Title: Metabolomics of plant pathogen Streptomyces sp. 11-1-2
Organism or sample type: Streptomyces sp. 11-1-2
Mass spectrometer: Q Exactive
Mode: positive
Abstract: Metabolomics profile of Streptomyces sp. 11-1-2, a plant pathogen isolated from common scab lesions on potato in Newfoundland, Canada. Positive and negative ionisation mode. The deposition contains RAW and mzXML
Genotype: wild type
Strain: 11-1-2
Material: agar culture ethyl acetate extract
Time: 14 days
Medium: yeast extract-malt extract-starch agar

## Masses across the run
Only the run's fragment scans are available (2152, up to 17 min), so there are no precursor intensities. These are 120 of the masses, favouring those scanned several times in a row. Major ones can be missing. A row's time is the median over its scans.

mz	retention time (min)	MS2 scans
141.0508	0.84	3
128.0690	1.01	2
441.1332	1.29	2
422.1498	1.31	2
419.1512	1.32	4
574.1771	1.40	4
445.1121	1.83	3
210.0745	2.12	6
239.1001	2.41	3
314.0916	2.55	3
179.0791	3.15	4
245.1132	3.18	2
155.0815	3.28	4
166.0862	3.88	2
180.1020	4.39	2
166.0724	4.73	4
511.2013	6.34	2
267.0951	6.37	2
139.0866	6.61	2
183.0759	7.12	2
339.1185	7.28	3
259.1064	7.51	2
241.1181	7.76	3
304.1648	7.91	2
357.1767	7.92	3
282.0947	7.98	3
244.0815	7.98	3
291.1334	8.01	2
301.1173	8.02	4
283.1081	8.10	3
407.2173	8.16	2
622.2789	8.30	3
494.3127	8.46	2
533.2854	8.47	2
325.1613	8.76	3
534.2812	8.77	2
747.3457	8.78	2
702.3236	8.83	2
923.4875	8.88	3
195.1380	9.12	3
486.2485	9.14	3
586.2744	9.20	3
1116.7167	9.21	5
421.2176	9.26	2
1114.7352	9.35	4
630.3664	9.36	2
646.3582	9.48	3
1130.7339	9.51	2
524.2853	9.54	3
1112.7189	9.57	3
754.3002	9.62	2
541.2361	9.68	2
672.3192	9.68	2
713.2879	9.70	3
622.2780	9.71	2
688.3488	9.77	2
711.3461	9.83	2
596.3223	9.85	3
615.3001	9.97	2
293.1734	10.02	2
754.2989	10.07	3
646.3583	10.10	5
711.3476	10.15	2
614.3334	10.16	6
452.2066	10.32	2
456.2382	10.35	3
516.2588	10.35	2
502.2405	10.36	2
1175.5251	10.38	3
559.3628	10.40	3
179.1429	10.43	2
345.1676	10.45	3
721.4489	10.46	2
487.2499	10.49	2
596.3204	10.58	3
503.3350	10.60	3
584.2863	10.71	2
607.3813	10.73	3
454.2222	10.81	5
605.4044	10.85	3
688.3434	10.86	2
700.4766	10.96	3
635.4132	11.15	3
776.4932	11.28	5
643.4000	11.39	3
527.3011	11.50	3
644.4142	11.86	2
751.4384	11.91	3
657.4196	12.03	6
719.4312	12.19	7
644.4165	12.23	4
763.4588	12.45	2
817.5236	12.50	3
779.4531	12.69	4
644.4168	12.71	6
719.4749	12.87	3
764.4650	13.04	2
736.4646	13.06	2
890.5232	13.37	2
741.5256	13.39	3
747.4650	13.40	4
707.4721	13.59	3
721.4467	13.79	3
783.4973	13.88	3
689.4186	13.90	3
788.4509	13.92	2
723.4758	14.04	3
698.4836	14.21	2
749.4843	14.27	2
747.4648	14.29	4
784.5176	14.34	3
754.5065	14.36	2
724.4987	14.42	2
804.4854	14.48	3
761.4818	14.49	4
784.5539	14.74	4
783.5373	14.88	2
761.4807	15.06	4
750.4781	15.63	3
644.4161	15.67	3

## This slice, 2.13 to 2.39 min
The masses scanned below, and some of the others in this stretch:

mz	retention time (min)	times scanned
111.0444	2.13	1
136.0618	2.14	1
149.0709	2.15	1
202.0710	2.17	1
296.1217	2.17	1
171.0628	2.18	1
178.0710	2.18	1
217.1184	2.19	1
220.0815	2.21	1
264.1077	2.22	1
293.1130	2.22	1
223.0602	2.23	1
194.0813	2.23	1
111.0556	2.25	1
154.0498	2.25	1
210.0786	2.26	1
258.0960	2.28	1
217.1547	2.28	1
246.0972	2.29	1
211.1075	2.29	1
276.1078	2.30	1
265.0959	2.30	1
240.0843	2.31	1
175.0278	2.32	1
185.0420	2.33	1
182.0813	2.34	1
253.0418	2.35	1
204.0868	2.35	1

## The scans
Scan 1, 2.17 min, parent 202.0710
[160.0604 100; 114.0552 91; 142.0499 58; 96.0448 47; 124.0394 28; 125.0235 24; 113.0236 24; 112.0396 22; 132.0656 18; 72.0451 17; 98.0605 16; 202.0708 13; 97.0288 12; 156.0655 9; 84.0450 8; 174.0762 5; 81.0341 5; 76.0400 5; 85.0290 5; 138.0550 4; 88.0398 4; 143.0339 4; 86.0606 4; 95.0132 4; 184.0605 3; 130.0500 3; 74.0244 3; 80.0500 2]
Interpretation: Level 3: related to the [M+H-2H2O]+ ion of N-acetylglucosamine, CC(O)=NC1C(O)OC(CO)C(O)C1O, with +O (+15.9949 Da). Ion formula C8H12NO5+. Treat the relationship as a lead only.
Fragment ions:
- 76.0400 C2H6NO2+
- 80.0500 C5H6N+
- 81.0341 C5H5O+
- 84.0450 C4H6NO+
- 85.0290 C4H5O2+
- 96.0448 C5H6NO+
- 97.0288 C5H5O2+
- 98.0605 C5H8NO+
- 112.0396 C5H6NO2+ loss of C3H6O3
- 113.0236 C5H5O3+ loss of C3H7NO2
- 114.0552 C5H8NO2+ loss of C3H4O3
- 124.0394 C6H6NO2+ loss of C2H6O3
- 125.0235 C6H5O3+ loss of C2H7NO2
- 138.0550 C7H8NO2+ loss of CH2O2 + H2O
- 142.0499 C6H8NO3+ loss of C2H4O2
- 143.0339 C6H7O4+ loss of C2H5NO
- 160.0604 C6H10NO4+ loss of C2H2O
- 184.0605 C8H10NO4+ loss of H2O
- 202.0708 C8H12NO5+ (precursor)

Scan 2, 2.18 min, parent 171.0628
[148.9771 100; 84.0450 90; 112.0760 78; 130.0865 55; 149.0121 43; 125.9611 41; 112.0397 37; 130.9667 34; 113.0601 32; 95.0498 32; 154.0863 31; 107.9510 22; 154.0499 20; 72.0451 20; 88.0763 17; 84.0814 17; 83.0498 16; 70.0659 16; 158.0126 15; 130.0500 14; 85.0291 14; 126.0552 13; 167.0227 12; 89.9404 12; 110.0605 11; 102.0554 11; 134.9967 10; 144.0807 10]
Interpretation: Small ions: 130.0500 C5H8NO3+, 126.0552 C6H8NO2+, 112.0397 C5H6NO2+, 102.0554 C4H8NO2+.

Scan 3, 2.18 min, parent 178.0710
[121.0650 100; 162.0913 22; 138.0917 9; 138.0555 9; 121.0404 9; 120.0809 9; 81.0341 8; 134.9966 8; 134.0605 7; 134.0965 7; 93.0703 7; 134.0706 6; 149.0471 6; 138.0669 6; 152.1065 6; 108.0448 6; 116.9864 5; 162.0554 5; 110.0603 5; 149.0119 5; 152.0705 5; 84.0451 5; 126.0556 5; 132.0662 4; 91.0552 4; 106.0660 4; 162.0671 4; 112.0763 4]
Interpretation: The ion is C6H12NO5+. May be an in-source fragment. Some main peaks are unassigned, so the spectrum may be mixed.

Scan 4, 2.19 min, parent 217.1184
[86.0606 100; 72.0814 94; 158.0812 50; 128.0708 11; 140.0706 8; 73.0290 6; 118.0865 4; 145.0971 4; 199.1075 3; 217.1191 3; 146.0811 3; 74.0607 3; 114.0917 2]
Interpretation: Likely formula C9H16N2O4 ([M+H]+, ion C9H17N2O4+).
Possible structures for C9H16N2O4 [M+H]+ (probability):
- CC(=O)NCCCC(=O)NC(C)C(=O)O (in silico) 0.16
- other 0.84
Fragment ions:
- 72.0814 C4H10N+
- 73.0290 C3H5O2+
- 86.0606 C4H8NO+
- 128.0708 C6H10NO2+ loss of C3H7NO2
- 140.0706 C7H10NO2+ loss of C2H7NO2
- 158.0812 C7H12NO3+ loss of C2H5NO
- 217.1191 C9H17N2O4+ (precursor)

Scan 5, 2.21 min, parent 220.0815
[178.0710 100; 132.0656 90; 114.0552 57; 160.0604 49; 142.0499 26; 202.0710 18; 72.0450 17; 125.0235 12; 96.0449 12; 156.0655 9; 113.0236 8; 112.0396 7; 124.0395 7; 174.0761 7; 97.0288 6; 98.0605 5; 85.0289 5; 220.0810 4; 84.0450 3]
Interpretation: The ion is C8H14NO6+.
Possible structures (probability):
- N-acetyl-glucosaminic acid, CC(=O)NC(C(=O)O)C(O)C(O)C(O)CO as [M+H-H2O]+ 0.09
- CC(=O)NC1C(=O)OC(CO)C(O)C1O as [M+H]+ 0.09
- other 0.82
Fragment ions:
- 72.0450 C3H6NO+
- 85.0289 C4H5O2+
- 96.0449 C5H6NO+
- 97.0288 C5H5O2+
- 98.0605 C5H8NO+
- 112.0396 C5H6NO2+
- 113.0236 C5H5O3+
- 114.0552 C5H8NO2+
- 124.0395 C6H6NO2+
- 125.0235 C6H5O3+
- 132.0656 C5H10NO3+ loss of C3H4O3
- 142.0499 C6H8NO3+ loss of C2H6O3
- 156.0655 C7H10NO3+ loss of CH2O2 + H2O
- 160.0604 C6H10NO4+ loss of C2H4O2
- 174.0761 C7H12NO4+ loss of CH2O2
- 178.0710 C6H12NO5+ loss of C2H2O
- 202.0710 C8H12NO5+ loss of H2O
- 220.0810 C8H14NO6+ (precursor)

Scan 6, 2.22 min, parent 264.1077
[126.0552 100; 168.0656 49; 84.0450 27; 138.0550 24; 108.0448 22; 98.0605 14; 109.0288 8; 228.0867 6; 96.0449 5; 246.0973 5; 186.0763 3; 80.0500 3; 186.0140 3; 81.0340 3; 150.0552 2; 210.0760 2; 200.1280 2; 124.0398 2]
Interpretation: Likely formula C10H17NO7 ([M+H]+, ion C10H18NO7+).
Possible structures for C10H17NO7 [M+H]+ (probability):
- CC(=O)NC1C(O)OC(COC(C)=O)C(O)C1O 0.28
- CC(=O)N(C(C)=O)C1C(O)OC(CO)C(O)C1O 0.09
- other 0.63
Fragment ions:
- 84.0450 C4H6NO+
- 96.0449 C5H6NO+
- 98.0605 C5H8NO+
- 108.0448 C6H6NO+
- 109.0288 C6H5O2+
- 126.0552 C6H8NO2+
- 138.0550 C7H8NO2+
- 168.0656 C8H10NO3+
- 228.0867 C10H14NO5+ loss of 2 H2O
- 246.0973 C10H16NO6+ loss of H2O

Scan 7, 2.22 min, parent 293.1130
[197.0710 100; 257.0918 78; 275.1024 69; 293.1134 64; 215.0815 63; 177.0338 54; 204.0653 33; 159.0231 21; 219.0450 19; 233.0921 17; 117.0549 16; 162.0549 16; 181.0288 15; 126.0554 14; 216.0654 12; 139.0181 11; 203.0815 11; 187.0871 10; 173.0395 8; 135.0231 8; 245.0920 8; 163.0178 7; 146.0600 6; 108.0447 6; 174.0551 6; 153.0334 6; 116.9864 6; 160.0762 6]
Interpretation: The ion is C14H17N2O5+.
Fragment ions:
- 108.0447 C6H6NO+
- 117.0549 C5H9O3+
- 126.0554 C6H8NO2+
- 146.0600 C9H8NO+
- 160.0762 C10H10NO+
- 162.0549 C9H8NO2+
- 174.0551 C10H8NO2+
- 187.0871 C11H11N2O+
- 197.0710 C12H9N2O+
- 203.0815 C11H11N2O2+ loss of C3H6O3
- 204.0653 C11H10NO3+ loss of C3H7NO2
- 215.0815 C12H11N2O2+ loss of C2H6O3
- 216.0654 C12H10NO3+ loss of C2H7NO2
- 233.0921 C12H13N2O3+ loss of C2H4O2
- 245.0920 C13H13N2O3+ loss of CH4O2
- 257.0918 C14H13N2O3+ loss of 2 H2O
- 275.1024 C14H15N2O4+ loss of H2O
- 293.1134 C14H17N2O5+ (precursor)

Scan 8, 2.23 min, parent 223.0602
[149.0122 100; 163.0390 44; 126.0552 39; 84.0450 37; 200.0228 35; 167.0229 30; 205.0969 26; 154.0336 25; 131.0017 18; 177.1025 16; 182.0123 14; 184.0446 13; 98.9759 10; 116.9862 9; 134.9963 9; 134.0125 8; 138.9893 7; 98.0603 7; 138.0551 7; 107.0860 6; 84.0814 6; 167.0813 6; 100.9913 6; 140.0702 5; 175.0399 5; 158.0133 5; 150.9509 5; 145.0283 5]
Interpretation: Neutral losses: C2H4O2 to 163.0390. Small ions: 84.0450 C4H6NO+.

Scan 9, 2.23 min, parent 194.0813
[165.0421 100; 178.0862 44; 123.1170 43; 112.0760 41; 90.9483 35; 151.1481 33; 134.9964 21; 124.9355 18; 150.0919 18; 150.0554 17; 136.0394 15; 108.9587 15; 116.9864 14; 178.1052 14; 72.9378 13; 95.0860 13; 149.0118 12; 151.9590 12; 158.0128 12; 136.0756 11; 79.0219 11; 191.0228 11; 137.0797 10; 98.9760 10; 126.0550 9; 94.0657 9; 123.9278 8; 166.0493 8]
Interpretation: Likely formula C10H11NO3 ([M+H]+, ion C10H12NO3+).

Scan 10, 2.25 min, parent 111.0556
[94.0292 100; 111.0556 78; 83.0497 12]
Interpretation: Likely formula C5H6N2O ([M+H]+, ion C5H7N2O+).
Fragment ions:
- 94.0292 C5H4NO+ loss of NH3
- 111.0556 C5H7N2O+ (precursor)

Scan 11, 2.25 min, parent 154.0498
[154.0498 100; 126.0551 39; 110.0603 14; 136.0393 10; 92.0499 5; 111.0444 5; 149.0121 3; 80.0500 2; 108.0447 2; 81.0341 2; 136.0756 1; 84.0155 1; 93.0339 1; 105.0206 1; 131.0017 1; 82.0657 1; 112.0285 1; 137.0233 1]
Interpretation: Level 3: C7H7NO3 | [M+H]+ | 3-amino-5-hydroxybenzoic acid or isomer | OC(=O)c1cc(N)cc(O)c1.
Fragment ions:
- 80.0500 C5H6N+ loss of C2H2O3
- 81.0341 C5H5O+ loss of C2H3NO2
- 82.0657 C5H8N+ loss of C2O3
- 92.0499 C6H6N+ loss of CH2O3
- 93.0339 C6H5O+ loss of CH3NO2
- 108.0447 C6H6NO+ loss of CH2O2
- 110.0603 C6H8NO+ loss of CO2
- 111.0444 C6H7O2+ loss of HNCO
- 126.0551 C6H8NO2+ loss of CO
- 136.0393 C7H6NO2+ loss of H2O
- 137.0233 C7H5O3+ loss of NH3
- 154.0498 C7H8NO3+ (precursor)

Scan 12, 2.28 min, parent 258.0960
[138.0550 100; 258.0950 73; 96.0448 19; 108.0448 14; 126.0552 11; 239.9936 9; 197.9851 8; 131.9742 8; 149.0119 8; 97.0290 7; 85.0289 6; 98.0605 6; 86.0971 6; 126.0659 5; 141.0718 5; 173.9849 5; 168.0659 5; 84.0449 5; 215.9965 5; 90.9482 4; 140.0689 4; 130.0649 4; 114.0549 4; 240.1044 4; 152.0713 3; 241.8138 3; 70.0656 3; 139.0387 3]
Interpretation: Small ions: 168.0659 C8H10NO3+, 138.0550 C7H8NO2+, 126.0552 C6H8NO2+, 108.0448 C6H6NO+, 98.0605 C5H8NO+, 97.0290 C5H5O2+, 96.0448 C5H6NO+, 86.0971 C5H12N+, 85.0289 C4H5O2+.

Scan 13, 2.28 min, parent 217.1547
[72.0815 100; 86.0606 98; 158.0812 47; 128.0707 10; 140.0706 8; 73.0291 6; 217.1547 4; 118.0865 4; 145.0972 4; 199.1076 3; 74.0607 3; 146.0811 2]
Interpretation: Likely formula C10H20N2O3 ([M+H]+, ion C10H21N2O3+).
Fragment ions:
- 72.0815 C4H10N+
- 73.0291 C3H5O2+
- 86.0606 C4H8NO+
- 118.0865 C5H12NO2+ loss of C5H9NO
- 128.0707 C6H10NO2+ loss of C4H11NO
- 140.0706 C7H10NO2+
- 158.0812 C7H12NO3+ loss of C3H9N
- 217.1547 C10H21N2O3+ (precursor)

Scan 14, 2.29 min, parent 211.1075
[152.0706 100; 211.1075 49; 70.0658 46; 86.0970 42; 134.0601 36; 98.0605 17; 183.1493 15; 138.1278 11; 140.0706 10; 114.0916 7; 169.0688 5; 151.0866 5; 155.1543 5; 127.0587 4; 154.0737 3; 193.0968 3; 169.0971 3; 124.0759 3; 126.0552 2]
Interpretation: Tentatively CC(=O)NCc1c(CO)cnc(C)c1O (C10H14N2O3, [M+H]+).
Possible structures for C10H14N2O3 [M+H]+ (probability):
- CC(=O)NCc1c(CO)cnc(C)c1O 0.60
- CC(=O)NCc1c(C)cc(C)n(O)c1=O 0.04
- other 0.36
Fragment ions:
- 70.0658 C4H8N+
- 86.0970 C5H12N+
- 98.0605 C5H8NO+
- 114.0916 C6H12NO+ loss of C4H3NO2
- 134.0601 C8H8NO+ loss of C2H7NO2
- 140.0706 C7H10NO2+ loss of C3H5NO
- 151.0866 C8H11N2O+ loss of C2H4O2
- 152.0706 C8H10NO2+ loss of C2H5NO
- 211.1075 C10H15N2O3+ (precursor)

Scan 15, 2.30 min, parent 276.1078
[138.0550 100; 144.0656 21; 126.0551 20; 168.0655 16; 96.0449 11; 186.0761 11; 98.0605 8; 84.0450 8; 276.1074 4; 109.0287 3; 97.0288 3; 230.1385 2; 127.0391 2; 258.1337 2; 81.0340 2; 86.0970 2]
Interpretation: The ion is C11H18NO7+.
Fragment ions:
- 84.0450 C4H6NO+
- 96.0449 C5H6NO+
- 98.0605 C5H8NO+
- 126.0551 C6H8NO2+
- 138.0550 C7H8NO2+
- 144.0656 C6H10NO3+
- 168.0655 C8H10NO3+
- 186.0761 C8H12NO4+ loss of C3H6O3
- 276.1074 C11H18NO7+ (precursor)

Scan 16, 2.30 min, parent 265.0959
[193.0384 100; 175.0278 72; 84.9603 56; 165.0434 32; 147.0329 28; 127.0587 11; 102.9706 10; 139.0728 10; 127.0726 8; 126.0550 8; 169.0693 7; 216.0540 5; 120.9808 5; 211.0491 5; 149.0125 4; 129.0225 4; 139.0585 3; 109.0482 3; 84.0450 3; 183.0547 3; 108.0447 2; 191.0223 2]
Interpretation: Likely calcium adduct ion: CaC9H21O6+.

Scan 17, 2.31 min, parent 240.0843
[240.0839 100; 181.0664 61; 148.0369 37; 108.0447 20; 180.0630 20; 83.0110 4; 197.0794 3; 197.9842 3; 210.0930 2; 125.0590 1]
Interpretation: Likely formula C9H15NO5 ([M+Na]+, ion C9H15NNaO5+).
Fragment ions:
- 83.0110 C2H4NaO2+
- 108.0447 C6H6NO+
- 148.0369 C6H7NNaO2+ loss of C3H8O3
- 180.0630 C7H11NNaO3+ loss of C2H4O2
- 197.0794 C8H14NaO4+ loss of HNCO
- 240.0839 C9H15NNaO5+ (precursor)

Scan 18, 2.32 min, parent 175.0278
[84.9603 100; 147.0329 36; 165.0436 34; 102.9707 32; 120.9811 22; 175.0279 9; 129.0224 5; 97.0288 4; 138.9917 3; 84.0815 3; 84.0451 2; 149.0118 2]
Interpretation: Likely calcium adduct ion: CaC5H11O4+.

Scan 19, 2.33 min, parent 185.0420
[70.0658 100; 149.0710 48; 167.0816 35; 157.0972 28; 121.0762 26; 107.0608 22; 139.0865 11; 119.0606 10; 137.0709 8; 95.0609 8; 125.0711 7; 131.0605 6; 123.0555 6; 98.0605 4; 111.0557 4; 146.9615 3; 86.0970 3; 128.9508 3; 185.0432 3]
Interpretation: No annotation.

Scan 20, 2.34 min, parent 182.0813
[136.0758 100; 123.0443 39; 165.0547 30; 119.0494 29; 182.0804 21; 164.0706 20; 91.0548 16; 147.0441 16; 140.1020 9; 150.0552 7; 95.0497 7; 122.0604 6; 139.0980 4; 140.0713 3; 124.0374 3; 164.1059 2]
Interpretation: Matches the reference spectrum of Tyrosine. Formula C9H11NO3, ion [M+H]+, structure NC(Cc1ccc(O)cc1)C(=O)O.
Fragment ions:
- 91.0548 C7H7+ loss of C2H5NO3
- 95.0497 C6H7O+ loss of C3H5NO2
- 119.0494 C8H7O+ loss of CH5NO2
- 123.0443 C7H7O2+ loss of C2H5NO
- 136.0758 C8H10NO+ loss of CH2O2
- 147.0441 C9H7O2+ loss of H2O + NH3
- 165.0547 C9H9O3+ loss of NH3
- 182.0804 C9H12NO3+ (precursor)

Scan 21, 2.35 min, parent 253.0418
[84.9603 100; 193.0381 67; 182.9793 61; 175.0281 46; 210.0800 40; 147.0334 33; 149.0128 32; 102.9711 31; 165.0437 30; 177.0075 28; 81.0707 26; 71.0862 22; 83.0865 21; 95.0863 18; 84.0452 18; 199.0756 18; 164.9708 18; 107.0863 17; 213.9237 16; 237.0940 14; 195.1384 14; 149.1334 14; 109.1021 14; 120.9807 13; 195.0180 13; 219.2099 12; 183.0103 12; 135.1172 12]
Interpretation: No confident match or formula.

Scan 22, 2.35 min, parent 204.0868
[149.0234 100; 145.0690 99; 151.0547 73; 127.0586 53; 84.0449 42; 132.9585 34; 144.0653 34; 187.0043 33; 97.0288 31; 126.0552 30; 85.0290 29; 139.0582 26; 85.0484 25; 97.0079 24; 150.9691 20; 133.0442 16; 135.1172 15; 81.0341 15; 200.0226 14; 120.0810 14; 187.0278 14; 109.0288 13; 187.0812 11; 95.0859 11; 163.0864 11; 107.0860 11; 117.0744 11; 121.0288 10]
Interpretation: Best ion formula, uncertain: C8H14NO5+. Some main peaks are unassigned, so the spectrum may be mixed.

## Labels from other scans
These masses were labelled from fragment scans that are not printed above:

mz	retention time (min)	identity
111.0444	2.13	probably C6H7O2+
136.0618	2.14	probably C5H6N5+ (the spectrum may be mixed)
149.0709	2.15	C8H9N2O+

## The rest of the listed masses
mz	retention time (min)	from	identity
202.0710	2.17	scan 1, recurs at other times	C8H12NO5+ (perhaps background, or a peak's tail)
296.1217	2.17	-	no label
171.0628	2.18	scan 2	no label
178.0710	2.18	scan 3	probably C6H12NO5+ (the spectrum may be mixed)
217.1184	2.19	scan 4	probably C9H16N2O4 [M+H]+
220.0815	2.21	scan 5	C8H14NO6+
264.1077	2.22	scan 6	probably C10H17NO7 [M+H]+
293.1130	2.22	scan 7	C14H17N2O5+
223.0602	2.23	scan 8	no label
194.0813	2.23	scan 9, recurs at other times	probably C10H11NO3 [M+H]+ (perhaps background, or a peak's tail)
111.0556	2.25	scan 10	probably C5H6N2O [M+H]+
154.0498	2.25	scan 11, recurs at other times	tentatively 3-amino-5-hydroxybenzoic acid or an isomer, C7H7NO3 [M+H]+ (perhaps background, or a peak's tail)
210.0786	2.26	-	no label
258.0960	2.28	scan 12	no label
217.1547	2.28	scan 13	probably C10H20N2O3 [M+H]+
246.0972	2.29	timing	probably [M+H-H2O]+ of the molecule that gives 264.1077 (C10H17NO7)
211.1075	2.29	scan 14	tentatively CC(=O)NCc1c(CO)cnc(C)c1O, C10H14N2O3 [M+H]+
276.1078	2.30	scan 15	C11H18NO7+
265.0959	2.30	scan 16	probably a calcium adduct ion
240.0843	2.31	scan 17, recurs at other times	probably C9H15NO5 [M+Na]+ (perhaps background, or a peak's tail)
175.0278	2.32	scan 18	probably a calcium adduct ion
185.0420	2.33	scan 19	no label
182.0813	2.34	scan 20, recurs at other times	putatively Tyrosine, C9H11NO3 [M+H]+ (perhaps background, or a peak's tail)
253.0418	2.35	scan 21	no label
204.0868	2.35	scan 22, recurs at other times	tentatively C8H14NO5+ (the spectrum may be mixed) (perhaps background, or a peak's tail)

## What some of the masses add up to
- At 2.22 min, 2 masses probably come from one molecule, C10H17NO7: 264.1077 [M+H]+ and 246.0972 [M+H-H2O]+.